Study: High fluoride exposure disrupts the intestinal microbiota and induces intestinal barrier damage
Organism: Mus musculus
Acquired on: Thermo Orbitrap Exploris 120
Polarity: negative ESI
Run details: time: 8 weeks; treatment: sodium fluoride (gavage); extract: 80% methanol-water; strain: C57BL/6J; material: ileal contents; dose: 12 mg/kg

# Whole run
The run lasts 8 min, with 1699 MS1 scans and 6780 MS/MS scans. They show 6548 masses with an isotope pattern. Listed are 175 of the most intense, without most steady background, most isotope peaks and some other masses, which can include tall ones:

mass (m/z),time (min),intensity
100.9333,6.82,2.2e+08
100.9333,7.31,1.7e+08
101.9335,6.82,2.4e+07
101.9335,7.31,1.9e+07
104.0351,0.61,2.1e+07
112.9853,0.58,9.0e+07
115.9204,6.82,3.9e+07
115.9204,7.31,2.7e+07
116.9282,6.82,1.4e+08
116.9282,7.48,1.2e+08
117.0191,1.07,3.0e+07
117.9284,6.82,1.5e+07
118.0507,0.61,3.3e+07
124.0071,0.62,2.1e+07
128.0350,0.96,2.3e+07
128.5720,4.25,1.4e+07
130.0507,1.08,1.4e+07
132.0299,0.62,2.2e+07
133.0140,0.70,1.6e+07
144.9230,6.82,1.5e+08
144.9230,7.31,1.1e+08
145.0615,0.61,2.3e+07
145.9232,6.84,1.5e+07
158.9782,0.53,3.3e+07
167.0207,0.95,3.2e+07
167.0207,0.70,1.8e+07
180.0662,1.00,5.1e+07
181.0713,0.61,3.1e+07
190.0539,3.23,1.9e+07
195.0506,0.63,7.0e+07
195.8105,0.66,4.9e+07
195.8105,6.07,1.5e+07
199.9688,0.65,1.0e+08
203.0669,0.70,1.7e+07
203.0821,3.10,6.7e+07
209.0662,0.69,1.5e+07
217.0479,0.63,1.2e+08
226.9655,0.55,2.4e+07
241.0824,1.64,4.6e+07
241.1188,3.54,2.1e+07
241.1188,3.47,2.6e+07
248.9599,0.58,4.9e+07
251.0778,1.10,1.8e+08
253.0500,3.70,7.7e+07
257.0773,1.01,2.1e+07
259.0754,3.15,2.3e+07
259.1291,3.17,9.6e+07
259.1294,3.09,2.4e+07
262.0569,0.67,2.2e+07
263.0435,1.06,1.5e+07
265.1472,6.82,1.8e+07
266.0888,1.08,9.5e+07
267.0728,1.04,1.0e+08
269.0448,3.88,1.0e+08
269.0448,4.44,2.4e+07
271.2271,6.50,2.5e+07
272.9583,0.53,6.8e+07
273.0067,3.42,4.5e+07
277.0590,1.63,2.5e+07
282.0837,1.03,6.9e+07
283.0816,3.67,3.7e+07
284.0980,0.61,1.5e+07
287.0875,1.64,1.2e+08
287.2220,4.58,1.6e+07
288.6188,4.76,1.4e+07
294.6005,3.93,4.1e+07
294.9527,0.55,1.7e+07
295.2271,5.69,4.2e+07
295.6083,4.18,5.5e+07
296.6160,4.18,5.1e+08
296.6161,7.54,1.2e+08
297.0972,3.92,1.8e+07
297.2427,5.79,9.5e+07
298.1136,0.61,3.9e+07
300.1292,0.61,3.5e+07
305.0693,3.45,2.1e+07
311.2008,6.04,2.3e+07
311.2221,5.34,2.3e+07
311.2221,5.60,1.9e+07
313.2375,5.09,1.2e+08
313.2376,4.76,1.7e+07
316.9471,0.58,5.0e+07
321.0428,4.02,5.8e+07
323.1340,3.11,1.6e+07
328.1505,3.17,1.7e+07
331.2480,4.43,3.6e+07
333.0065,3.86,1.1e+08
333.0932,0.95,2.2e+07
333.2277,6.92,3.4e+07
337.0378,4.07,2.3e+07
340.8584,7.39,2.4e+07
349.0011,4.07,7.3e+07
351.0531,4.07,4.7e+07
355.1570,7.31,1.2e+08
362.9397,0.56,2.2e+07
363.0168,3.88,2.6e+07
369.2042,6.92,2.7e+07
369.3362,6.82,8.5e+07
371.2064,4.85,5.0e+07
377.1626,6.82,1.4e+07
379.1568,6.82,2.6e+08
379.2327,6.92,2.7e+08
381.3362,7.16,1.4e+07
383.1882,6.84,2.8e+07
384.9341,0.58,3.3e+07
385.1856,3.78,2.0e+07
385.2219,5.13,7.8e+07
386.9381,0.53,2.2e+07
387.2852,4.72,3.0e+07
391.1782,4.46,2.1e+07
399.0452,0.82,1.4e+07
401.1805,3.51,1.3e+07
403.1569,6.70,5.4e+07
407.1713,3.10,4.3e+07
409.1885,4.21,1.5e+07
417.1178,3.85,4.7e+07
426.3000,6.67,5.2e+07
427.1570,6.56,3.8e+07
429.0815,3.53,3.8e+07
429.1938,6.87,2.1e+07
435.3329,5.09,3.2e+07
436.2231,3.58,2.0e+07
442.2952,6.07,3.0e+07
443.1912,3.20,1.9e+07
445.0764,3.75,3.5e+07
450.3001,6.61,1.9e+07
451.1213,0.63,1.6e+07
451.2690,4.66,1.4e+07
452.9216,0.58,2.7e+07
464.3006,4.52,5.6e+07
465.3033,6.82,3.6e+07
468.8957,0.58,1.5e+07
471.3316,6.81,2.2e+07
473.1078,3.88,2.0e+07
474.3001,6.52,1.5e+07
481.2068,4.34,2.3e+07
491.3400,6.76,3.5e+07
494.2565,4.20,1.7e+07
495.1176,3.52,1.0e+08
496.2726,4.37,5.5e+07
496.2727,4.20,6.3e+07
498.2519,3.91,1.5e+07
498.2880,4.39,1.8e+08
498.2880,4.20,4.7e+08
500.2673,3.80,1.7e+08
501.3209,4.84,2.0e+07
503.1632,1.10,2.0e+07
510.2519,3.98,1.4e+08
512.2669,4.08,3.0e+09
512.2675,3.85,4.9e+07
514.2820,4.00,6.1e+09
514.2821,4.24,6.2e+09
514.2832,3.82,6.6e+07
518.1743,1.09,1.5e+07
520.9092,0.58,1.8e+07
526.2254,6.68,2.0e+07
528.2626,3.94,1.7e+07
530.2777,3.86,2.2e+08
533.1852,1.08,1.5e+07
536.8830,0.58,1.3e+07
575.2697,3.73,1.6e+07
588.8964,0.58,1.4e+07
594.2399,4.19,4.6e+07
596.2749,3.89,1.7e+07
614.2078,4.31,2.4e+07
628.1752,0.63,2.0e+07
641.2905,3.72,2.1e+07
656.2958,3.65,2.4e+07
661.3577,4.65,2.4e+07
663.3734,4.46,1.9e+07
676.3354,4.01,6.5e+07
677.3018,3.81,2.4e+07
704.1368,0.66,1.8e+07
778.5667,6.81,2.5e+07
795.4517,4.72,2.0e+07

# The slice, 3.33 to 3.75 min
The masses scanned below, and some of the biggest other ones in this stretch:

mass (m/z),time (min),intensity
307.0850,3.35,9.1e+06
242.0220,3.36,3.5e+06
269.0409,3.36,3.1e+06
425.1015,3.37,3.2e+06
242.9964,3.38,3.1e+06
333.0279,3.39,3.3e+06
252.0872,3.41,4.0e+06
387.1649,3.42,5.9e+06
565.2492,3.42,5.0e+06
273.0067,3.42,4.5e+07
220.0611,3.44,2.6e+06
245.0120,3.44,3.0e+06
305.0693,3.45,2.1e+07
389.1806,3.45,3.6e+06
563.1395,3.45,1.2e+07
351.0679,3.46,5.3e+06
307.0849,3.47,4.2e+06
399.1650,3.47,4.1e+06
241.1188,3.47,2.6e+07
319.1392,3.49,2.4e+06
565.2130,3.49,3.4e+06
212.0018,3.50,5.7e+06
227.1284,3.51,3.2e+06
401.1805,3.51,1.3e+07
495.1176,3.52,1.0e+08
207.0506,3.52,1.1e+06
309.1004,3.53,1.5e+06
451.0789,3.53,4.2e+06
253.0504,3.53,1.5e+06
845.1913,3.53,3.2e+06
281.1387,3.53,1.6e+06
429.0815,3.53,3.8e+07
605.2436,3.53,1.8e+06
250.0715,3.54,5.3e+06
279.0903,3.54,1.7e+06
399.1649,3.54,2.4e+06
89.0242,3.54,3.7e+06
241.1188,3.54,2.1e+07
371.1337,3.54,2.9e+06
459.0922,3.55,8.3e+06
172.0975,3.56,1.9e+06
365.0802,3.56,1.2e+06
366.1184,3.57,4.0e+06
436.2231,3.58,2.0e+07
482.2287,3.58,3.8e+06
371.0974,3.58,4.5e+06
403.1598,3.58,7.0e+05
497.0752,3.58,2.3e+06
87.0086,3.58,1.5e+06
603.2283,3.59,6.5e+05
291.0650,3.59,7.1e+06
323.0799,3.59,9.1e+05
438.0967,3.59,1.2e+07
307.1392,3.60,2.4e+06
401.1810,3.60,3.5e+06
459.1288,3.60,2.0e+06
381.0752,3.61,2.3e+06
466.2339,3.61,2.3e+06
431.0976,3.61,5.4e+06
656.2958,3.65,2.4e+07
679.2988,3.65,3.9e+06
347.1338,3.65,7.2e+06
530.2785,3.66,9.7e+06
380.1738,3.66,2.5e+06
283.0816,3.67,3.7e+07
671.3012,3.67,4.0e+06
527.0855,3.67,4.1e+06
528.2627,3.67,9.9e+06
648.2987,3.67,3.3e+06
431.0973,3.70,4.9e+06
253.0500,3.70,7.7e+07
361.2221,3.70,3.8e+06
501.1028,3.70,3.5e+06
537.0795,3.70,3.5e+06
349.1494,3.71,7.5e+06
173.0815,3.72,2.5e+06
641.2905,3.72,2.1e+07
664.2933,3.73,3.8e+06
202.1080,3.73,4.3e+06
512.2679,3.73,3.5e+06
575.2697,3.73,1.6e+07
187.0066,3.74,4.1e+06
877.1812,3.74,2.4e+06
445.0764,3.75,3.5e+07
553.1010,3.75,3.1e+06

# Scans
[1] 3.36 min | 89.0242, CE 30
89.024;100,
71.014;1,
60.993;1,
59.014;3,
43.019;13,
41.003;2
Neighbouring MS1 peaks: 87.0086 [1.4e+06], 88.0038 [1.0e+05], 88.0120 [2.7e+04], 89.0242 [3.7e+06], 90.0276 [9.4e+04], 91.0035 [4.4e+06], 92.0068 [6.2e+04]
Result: Assigned product ions: 59.014 C2H3O2-, 43.019 C2H3O-. The ion is C3H5O3-. May be an in-source fragment.

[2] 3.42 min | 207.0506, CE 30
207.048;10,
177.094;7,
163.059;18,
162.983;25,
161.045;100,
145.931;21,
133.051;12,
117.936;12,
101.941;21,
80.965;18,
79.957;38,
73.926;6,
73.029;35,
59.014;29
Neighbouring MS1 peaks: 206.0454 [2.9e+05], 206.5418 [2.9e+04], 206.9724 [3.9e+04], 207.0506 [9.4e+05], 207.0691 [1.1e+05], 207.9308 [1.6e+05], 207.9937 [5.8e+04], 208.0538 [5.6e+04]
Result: Neutral losses: CH2O2 to 161.045, C2H2O3 to 133.051. The ion is C7H11O7-. A better scan would help confirm this.

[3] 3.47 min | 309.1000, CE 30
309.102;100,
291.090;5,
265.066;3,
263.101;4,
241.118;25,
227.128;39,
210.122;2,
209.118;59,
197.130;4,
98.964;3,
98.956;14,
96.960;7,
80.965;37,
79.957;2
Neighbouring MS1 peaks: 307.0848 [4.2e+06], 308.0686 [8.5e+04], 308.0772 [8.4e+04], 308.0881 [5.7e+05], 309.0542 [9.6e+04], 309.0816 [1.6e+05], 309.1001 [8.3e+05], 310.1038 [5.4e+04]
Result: Ion C12H21O7S-, likely [M-H]- of C12H22O7S; structure open.

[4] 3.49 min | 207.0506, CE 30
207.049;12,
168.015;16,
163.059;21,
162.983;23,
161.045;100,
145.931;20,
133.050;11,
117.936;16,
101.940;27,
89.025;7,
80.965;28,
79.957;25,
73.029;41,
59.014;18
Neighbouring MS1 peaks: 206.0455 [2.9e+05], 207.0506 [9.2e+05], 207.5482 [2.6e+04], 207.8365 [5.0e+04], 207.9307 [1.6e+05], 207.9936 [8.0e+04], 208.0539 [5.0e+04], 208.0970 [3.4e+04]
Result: Neutral losses: CH2O2 to 161.045, C2H2O3 to 133.050. The ion is C7H11O7-. A better scan would help confirm this.

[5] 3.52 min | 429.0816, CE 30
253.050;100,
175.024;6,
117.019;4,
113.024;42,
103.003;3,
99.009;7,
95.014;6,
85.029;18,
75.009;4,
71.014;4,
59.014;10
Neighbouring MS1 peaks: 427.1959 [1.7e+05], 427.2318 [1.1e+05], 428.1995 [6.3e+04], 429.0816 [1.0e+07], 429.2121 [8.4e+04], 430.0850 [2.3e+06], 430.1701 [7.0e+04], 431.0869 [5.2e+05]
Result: Neutral losses: C6H8O6 (an anhydro-hexuronic acid) to 253.050. Characteristic ions: 113.024 hexuronic-acid or hexose ring fragment. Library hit: 3,4,5-trihydroxy-6-(5-hydroxy-4-oxo-2-phenylchromen-7-yl)oxyoxane-2-carboxylic acid; C21H18O10; [M-H]-; c1cccc(-c2cc(=O)c3c(O)cc(OC4OC(C(=O)O)C(O)C(O)C4O)cc3o2)c1. The spectrum does not separate it from Chrysophanol glucuronide (Cc1cc(O)c2c(c1)C(=O)c1cccc(OC3OC(C(=O)O)C(O)C(O)C3O)c1C2=O). Belongs to Phenylpropanoids and polyketides / Flavonoids.

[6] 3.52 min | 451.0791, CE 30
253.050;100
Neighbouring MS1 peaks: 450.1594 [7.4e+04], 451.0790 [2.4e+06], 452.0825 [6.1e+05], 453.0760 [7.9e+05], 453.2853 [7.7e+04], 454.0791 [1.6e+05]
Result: Ion C21H20ClO9-, likely [M+Cl]- of C21H20O9; structure open.
Candidates for C21H20O9 [M+Cl]-, with the chance of each:
Daidzin, O=c1c(-c2ccc(O)cc2)coc2cc(OC3OC(CO)C(O)C(O)C3O)ccc12, p=0.10
O=c1cc(-c2ccccc2)oc2cc(OC3OC(CO)C(O)C(O)C3O)cc(O)c12, p=0.06
Toringin, O=c1cc(-c2ccccc2)oc2cc(O)cc(OC3OC(CO)C(O)C(O)C3O)c12, p=0.03
something else, p=0.81

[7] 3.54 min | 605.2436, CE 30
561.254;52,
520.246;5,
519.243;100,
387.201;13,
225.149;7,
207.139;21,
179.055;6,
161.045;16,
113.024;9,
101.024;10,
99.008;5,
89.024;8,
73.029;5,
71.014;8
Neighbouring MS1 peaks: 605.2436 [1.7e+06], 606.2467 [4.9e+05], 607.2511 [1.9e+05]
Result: Fragments: 561.254 C26H41O13-, 519.243 C24H39O12-, 207.139 C13H19O2-, 161.045 C6H9O5-. The ion is C27H41O15-.

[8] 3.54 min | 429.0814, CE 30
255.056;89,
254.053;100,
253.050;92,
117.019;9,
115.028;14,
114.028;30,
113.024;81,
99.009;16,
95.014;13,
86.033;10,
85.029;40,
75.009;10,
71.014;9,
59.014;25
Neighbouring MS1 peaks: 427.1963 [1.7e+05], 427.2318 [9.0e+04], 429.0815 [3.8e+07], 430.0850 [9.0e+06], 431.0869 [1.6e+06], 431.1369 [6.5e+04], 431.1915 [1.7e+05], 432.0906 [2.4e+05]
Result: Neutral losses: C6H8O6 to 253.050. The ion is C21H17O10-.

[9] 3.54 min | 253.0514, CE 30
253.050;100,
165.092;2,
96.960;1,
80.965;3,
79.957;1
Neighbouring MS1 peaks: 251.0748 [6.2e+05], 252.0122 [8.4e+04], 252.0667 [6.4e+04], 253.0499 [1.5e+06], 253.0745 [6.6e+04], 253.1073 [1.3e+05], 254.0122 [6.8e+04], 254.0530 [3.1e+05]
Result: Reads as inorganic or metal-containing ion.

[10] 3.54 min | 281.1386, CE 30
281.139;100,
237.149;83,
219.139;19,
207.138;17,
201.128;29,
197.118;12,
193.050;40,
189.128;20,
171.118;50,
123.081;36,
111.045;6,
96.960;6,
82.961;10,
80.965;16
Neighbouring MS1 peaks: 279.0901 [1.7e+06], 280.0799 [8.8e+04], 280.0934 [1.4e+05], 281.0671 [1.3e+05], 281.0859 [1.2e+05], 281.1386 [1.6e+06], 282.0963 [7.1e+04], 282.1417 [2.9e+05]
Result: Ion C15H21O5-, likely [M-H]- of C15H22O5; structure open. Class: Prenol lipids.
Candidates for C15H22O5 [M-H]-, with the chance of each:
CC(C=CC1(O)C2(C)COC1(C)CC(O)C2)=CC(=O)O, p=0.48
something else, p=0.52

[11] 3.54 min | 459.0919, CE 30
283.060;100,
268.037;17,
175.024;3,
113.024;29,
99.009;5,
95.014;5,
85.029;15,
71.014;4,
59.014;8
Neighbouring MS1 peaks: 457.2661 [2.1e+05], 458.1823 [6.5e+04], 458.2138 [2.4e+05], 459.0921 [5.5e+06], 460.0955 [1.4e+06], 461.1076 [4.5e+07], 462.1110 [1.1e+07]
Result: Peaks explained: 283.060 C16H11O5-, 113.024 C5H5O3-, 85.029 C4H5O2-, 59.014 C2H3O2-. Ion C22H19O11-, likely [M-H]- of C22H20O11; structure open. Class: Flavonoids.
Candidates for C22H20O11 [M-H]-, with the chance of each:
Wogonoside, COc1c(OC2OC(C(=O)O)C(O)C(O)C2O)cc(O)c2c(=O)cc(-c3ccccc3)oc12, p=0.20
Oroxyloside, COc1c(OC2OC(C(=O)O)C(O)C(O)C2O)cc2oc(-c3ccccc3)cc(=O)c2c1O, p=0.09
COc1c(O)c(OC2OC(C(=O)O)C(O)C(O)C2O)cc2oc(-c3ccccc3)cc(=O)c12, p=0.04
something else, p=0.67

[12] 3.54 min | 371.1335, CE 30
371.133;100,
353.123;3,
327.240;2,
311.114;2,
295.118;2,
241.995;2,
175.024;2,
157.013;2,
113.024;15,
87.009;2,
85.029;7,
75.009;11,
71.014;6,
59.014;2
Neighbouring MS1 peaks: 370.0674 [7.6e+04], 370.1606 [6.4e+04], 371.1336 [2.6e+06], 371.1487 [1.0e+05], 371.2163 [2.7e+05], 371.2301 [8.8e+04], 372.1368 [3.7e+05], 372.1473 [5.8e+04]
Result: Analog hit: P-cresol glucuronide | Cc1ccc(OC2OC(C(=O)O)C(O)C(O)C2O)cc1 | [M-H]- | delta +88.0524 | +C4H8O2. Likely C17H24O9, observed as [M-H]-. The scaffold is a hypothesis.

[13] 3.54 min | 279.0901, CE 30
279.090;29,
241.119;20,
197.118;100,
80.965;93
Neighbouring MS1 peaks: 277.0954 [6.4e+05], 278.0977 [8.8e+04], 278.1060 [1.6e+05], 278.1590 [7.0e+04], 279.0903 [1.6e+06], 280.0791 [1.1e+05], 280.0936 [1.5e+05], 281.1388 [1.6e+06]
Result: The ion is C11H19O6S-.

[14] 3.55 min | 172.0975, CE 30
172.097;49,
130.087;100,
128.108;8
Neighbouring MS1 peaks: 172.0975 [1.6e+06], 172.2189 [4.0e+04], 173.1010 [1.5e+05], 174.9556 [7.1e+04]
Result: Peaks explained: 130.087 C6H12NO2-, 128.108 C7H14NO-. The ion is C8H14NO3-. Class: Carboxylic acids and derivatives. May be an in-source fragment.

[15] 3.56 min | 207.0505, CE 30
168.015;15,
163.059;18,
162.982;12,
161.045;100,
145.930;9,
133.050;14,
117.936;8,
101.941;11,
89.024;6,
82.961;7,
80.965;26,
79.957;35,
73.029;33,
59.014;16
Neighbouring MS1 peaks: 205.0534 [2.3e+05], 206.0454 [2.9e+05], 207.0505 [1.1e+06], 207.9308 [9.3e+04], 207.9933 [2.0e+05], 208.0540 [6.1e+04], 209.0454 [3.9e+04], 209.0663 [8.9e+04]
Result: Neutral losses: CH2O2 to 161.045, C2H2O3 to 133.050. The ion is C7H11O7-. A better scan would help confirm this.

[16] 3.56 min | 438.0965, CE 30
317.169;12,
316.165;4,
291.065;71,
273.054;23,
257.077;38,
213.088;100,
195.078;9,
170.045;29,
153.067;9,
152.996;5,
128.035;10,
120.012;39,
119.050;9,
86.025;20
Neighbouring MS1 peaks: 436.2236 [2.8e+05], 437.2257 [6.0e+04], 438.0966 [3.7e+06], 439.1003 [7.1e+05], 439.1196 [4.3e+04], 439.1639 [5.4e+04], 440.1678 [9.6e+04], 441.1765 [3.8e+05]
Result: Formula C18H21N3O8S ([M-H]-), rings plus double bonds: 10. No structure assigned.

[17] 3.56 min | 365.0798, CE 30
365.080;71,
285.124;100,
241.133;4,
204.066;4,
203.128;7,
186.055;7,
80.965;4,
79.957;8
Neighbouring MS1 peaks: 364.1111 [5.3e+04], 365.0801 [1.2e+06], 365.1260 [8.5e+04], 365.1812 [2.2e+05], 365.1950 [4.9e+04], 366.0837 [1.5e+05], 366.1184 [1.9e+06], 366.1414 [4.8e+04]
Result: Ion C16H17N2O6S-, likely [M-H]- of C16H18N2O6S; structure open.

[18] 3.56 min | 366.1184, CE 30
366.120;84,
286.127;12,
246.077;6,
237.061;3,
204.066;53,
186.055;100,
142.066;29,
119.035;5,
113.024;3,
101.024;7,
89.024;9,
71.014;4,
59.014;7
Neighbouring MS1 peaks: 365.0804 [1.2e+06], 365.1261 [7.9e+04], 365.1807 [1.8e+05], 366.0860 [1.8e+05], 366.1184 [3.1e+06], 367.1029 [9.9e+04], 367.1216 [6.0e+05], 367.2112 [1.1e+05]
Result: Ion C17H20NO8-, likely [M-H]- of C17H21NO8; structure open. Class: Indoles and derivatives.
Candidates for C17H21NO8 [M-H]-, with the chance of each:
O=C(O)C(Cc1c[nH]c2ccccc12)OC1OC(CO)C(O)C(O)C1O (in silico), p=0.22
O=C(OC1OC(CO)C(O)C(O)C1O)C(O)Cc1cc2ccccc2[nH]1, p=0.05
something else, p=0.73

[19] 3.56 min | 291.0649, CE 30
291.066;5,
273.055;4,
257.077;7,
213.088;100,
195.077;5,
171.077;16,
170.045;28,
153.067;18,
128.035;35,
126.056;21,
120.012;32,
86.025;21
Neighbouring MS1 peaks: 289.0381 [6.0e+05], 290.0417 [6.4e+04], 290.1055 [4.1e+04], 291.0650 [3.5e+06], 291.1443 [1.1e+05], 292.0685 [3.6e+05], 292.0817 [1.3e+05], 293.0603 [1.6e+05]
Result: Comes out with scan 16, which has this ion among its fragments, so it may be a piece formed before the scan. Without that clue: The ion is C10H15N2O6S-. Class: Carboxylic acids and derivatives.

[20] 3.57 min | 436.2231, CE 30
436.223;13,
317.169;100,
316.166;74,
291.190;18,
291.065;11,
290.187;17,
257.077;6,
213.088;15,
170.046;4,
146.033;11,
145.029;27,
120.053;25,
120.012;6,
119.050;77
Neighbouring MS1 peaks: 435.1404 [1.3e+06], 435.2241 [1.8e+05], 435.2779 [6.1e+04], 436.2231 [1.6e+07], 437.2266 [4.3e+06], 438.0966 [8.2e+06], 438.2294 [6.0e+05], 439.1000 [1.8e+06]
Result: [M-H]- of C25H31N3O4, probably Dicoumaroyl Spermidine, O=C(C=Cc1ccc(O)cc1)NCCCCNCCCNC(=O)C=Cc1ccc(O)cc1.
Candidates for C25H31N3O4 [M-H]-, with the chance of each:
Dicoumaroyl Spermidine, O=C(C=Cc1ccc(O)cc1)NCCCCNCCCNC(=O)C=Cc1ccc(O)cc1, p=0.76
NCCCNCCCCN(C(=O)C=Cc1ccc(O)cc1)C(=O)C=Cc1ccc(O)cc1, p=0.04
something else, p=0.20

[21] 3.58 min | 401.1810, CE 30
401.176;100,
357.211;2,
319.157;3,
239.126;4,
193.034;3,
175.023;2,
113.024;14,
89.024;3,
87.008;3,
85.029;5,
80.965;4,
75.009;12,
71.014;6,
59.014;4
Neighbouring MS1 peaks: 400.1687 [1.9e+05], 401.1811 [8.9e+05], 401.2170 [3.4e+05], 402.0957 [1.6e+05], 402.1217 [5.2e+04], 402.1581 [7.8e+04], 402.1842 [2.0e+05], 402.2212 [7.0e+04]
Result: Small ions: 113.024 C5H5O3-, 85.029 C4H5O2-, 75.009 C2H3O3-, 71.014 C3H3O2-, 59.014 C2H3O2-. Commonly read as 113.024 (hexuronic acid or hexose fragment), though other structures fit. Formula: undetermined. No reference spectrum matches.

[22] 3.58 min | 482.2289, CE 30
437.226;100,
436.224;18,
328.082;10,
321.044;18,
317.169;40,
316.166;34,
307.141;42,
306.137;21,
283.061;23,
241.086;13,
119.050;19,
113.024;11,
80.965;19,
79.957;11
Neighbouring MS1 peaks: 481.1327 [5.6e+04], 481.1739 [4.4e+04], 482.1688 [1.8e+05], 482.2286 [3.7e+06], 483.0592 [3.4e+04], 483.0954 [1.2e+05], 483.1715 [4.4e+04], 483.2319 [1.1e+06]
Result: Comes out with scan 20, and the two masses fit one molecule, C25H31N3O4, as [M-H]- there and [M+HCOO]- here. That would make the ion C26H32N3O6-.

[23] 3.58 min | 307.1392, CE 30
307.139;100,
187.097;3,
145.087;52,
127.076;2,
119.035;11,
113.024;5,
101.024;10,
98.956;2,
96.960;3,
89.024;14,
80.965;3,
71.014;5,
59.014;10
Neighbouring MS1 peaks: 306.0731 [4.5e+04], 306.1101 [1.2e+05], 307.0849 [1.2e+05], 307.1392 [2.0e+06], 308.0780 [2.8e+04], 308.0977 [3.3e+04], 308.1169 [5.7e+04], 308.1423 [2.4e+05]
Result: Assigned product ions: 145.087 C7H13O3-, 89.024 C3H5O3-. The ion is C13H23O8-. Class: Fatty Acyls.

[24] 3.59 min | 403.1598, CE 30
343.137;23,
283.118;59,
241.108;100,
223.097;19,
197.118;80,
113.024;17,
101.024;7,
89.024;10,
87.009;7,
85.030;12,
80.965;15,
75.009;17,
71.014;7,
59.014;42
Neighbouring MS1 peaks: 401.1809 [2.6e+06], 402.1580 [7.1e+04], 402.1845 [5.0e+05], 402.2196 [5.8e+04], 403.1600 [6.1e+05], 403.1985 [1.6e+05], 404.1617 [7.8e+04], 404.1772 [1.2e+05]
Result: The ion is C18H27O10-.

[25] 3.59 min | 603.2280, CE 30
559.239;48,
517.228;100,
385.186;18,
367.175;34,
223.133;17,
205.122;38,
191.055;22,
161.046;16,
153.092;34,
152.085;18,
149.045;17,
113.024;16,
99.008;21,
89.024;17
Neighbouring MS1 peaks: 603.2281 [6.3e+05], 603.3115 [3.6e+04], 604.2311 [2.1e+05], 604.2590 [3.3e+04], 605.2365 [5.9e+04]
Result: Fragment formulas: 559.239 C26H39O13-, 517.228 C24H37O12-, 367.175 C19H27O7-, 205.122 C13H17O2-, 191.055 C7H11O6-, 153.092 C9H13O2-. Ion C27H39O15-, likely [M-H]- of C27H40O15; structure open. Class: Fatty Acyls.
Candidates for C27H40O15 [M-H]-, with the chance of each:
CC1=CC(=O)CC(C)(C)C1(O)C=CC(C)OC1OC(COC(=O)CC(=O)O)C(O)C(O)C1OC1OCC(O)(CO)C1O (in silico), p=0.11
something else, p=0.89

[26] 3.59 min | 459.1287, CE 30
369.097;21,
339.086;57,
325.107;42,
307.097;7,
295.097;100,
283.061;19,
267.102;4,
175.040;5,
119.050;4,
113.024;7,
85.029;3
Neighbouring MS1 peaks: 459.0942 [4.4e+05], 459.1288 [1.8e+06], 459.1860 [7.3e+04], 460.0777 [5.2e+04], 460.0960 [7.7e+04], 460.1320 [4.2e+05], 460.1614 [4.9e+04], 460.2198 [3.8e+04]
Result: Fragments: 339.086 C19H15O6-, 325.107 C19H17O5-, 295.097 C18H15O4-. Ion C23H23O10-, likely [M-H]- of C23H24O10; structure open.

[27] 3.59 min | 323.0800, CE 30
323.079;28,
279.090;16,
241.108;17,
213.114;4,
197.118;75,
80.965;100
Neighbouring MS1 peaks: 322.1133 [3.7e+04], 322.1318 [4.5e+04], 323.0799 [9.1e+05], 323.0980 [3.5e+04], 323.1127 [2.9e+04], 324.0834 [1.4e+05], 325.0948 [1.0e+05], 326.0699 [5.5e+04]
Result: Ion C12H19O8S-, likely [M-H]- of C12H20O8S; structure open.

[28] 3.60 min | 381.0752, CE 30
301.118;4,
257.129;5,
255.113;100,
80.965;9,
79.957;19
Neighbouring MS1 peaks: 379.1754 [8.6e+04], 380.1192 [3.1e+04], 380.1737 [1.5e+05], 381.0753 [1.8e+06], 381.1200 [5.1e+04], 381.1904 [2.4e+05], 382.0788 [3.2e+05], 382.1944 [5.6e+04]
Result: Formula C16H18N2O7S ([M-H]-), rings plus double bonds: 9. No structure assigned.

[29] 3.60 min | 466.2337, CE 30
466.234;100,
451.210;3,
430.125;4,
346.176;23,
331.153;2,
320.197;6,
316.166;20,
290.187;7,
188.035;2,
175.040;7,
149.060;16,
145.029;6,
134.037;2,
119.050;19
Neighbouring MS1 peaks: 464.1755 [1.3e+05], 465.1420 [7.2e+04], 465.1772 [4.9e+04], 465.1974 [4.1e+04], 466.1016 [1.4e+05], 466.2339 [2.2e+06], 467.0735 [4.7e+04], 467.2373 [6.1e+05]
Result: The ion is C26H32N3O5-.

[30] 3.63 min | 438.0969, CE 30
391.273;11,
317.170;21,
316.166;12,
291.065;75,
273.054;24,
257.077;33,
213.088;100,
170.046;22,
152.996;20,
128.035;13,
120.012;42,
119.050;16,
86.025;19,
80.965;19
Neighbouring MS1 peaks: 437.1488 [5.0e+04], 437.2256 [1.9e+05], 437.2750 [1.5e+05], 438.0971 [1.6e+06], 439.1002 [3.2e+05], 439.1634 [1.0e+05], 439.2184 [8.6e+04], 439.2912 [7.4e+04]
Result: Small ions: 170.046 C7H8NO4-, 128.035 C5H6NO3-, 86.025 C3H4NO2-. Ranked ion formulas (unconfirmed): C18H20N3O8S-, score 0.86. The first would be C18H21N3O8S as [M-H]-. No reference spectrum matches.

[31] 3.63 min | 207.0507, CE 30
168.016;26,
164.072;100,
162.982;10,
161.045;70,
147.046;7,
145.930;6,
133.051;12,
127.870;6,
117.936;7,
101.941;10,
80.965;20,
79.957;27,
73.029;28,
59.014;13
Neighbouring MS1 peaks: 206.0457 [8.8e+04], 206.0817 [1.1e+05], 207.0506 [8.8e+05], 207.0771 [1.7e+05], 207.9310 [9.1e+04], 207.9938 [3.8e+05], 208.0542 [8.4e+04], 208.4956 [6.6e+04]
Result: Neutral losses: CH2O2 to 161.045, C2H2O3 to 133.051. Fragment formulas: 161.045 C6H9O5-, 133.051 C5H9O4-, 73.029 C3H5O2-, 59.014 C2H3O2-. The ion is C7H11O7-. Some main peaks are unassigned, so the spectrum may be mixed.

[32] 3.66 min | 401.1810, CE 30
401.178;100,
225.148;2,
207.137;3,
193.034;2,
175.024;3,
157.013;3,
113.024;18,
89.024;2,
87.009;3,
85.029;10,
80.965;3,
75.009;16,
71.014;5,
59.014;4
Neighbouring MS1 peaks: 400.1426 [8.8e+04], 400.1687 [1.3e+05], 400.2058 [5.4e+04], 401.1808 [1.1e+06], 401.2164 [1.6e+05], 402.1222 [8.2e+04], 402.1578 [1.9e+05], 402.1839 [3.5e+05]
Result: Neutral losses: C6H8O6 to 225.148. Small ions: 113.024 C5H5O3-, 85.029 C4H5O2-, 75.009 C2H3O3-, 71.014 C3H3O2-, 59.014 C2H3O2-. Commonly read as 113.024 (hexuronic acid or hexose fragment), though other structures fit. Formula: undetermined. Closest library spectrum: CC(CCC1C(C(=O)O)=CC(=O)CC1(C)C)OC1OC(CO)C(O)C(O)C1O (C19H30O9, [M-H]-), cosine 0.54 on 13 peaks; too weak to name it.

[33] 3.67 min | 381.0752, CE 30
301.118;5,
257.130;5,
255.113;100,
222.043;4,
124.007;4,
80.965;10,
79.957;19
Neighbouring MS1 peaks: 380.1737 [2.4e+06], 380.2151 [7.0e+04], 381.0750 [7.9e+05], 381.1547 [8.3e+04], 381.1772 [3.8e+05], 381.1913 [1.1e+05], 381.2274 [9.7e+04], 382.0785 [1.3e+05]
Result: Ranked ion formulas (unconfirmed): C16H17N2O7S-, score 0.76. The first would be C16H18N2O7S as [M-H]-. If C16H17N2O7S-: fragments: 257.130 C15H17N2O2-, 255.113 C15H15N2O2-, 80.965 HO3S-. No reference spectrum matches.

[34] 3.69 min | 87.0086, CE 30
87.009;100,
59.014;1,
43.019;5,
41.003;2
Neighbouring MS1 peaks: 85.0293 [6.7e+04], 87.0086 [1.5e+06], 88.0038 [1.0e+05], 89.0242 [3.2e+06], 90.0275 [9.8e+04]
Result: The ion is C3H3O3-.

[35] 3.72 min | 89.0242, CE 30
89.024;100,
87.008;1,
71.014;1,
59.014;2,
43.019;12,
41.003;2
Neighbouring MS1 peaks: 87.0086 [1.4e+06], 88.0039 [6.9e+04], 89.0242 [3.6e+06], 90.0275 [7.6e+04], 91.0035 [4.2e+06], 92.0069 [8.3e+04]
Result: The ion is C3H5O3-.

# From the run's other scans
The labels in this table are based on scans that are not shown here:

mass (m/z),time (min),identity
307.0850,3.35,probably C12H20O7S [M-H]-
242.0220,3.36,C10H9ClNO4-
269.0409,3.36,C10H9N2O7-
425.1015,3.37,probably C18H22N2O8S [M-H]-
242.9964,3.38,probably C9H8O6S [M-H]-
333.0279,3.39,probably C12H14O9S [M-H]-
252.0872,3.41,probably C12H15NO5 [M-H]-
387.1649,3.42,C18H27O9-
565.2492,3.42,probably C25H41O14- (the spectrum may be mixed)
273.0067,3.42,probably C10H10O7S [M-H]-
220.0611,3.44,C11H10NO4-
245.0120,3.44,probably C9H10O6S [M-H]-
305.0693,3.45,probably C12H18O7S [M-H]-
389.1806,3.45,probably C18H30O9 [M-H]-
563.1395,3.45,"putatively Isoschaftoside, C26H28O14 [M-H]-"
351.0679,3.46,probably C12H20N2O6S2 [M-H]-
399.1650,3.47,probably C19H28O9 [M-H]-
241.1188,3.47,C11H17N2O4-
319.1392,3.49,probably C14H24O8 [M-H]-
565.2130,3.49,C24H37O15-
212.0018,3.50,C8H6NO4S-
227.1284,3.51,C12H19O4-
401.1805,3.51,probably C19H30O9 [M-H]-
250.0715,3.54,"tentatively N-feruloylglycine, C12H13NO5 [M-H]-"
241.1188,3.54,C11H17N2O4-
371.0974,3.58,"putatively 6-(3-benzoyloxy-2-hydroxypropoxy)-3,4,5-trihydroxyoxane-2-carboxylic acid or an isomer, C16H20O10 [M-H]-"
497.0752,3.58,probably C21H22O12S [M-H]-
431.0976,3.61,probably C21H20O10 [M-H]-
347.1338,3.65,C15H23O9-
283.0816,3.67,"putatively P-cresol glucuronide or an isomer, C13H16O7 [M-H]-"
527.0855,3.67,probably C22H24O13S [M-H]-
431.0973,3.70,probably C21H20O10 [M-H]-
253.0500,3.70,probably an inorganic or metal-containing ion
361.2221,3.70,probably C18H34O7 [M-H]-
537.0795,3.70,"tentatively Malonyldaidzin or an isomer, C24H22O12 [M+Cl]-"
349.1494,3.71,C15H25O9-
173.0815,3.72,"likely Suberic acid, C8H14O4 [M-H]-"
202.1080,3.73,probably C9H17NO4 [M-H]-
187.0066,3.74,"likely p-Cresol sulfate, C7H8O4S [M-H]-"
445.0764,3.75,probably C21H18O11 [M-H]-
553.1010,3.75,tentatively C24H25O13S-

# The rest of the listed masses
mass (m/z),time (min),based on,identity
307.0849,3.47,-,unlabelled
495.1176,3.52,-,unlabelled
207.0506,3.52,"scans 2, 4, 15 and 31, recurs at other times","probably C7H11O7- (perhaps background, or a peak's tail)"
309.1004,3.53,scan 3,probably C12H22O7S [M-H]-
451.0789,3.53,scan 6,probably C21H20O9 [M+Cl]-
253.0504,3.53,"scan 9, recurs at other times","probably an inorganic or metal-containing ion (perhaps background, or a peak's tail)"
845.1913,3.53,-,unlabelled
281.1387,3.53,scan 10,probably C15H22O5 [M-H]-
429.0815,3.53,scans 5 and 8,"putatively 3,4,5-trihydroxy-6-(5-hydroxy-4-oxo-2-phenylchromen-7-yl)oxyoxane-2-carboxylic acid or an isomer, C21H18O10 [M-H]-"
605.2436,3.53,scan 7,C27H41O15-
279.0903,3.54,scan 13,C11H19O6S-
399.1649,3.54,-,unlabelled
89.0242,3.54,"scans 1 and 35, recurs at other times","C3H5O3- (perhaps background, or a peak's tail)"
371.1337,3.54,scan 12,probably C17H24O9 [M-H]-
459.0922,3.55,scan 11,probably C22H20O11 [M-H]-
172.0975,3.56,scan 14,C8H14NO3-
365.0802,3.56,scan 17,probably C16H18N2O6S [M-H]-
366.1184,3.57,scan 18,probably C17H21NO8 [M-H]-
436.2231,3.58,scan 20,"likely Dicoumaroyl Spermidine, C25H31N3O4 [M-H]-"
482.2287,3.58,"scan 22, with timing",probably [M+HCOO]- of the molecule that gives 436.2231 (likely Dicoumaroyl Spermidine)
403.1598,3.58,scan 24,C18H27O10-
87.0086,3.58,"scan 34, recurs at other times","C3H3O3- (perhaps background, or a peak's tail)"
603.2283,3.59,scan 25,probably C27H40O15 [M-H]-
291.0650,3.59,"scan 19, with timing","C10H15N2O6S-, probably an in-source fragment of the molecule that gives 436.2231 (likely Dicoumaroyl Spermidine)"
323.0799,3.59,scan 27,probably C12H20O8S [M-H]-
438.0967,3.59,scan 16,probably C18H21N3O8S [M-H]-
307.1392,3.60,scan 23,C13H23O8-
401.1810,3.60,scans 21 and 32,unlabelled
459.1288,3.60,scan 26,probably C23H24O10 [M-H]-
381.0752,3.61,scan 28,probably C16H18N2O7S [M-H]-
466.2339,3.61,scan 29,C26H32N3O5-
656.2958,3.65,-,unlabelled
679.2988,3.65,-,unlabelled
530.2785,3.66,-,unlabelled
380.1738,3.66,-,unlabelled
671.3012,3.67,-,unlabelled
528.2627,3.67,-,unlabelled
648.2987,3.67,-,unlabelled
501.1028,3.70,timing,probably [M-H]- of the molecule that gives 537.0795 (tentatively Malonyldaidzin or an isomer)
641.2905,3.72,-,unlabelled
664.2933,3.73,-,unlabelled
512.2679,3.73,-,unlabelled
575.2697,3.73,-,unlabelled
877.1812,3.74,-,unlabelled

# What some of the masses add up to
- At 3.58 min, 3 masses probably come from one molecule, likely Dicoumaroyl Spermidine (C25H31N3O4): 436.2231 [M-H]-, 482.2287 [M+HCOO]- and 291.0650 fragment.
- At 3.70 min, 2 masses probably come from one molecule, tentatively Malonyldaidzin or an isomer (C24H22O12): 537.0795 [M+Cl]- and 501.1028 [M-H]-.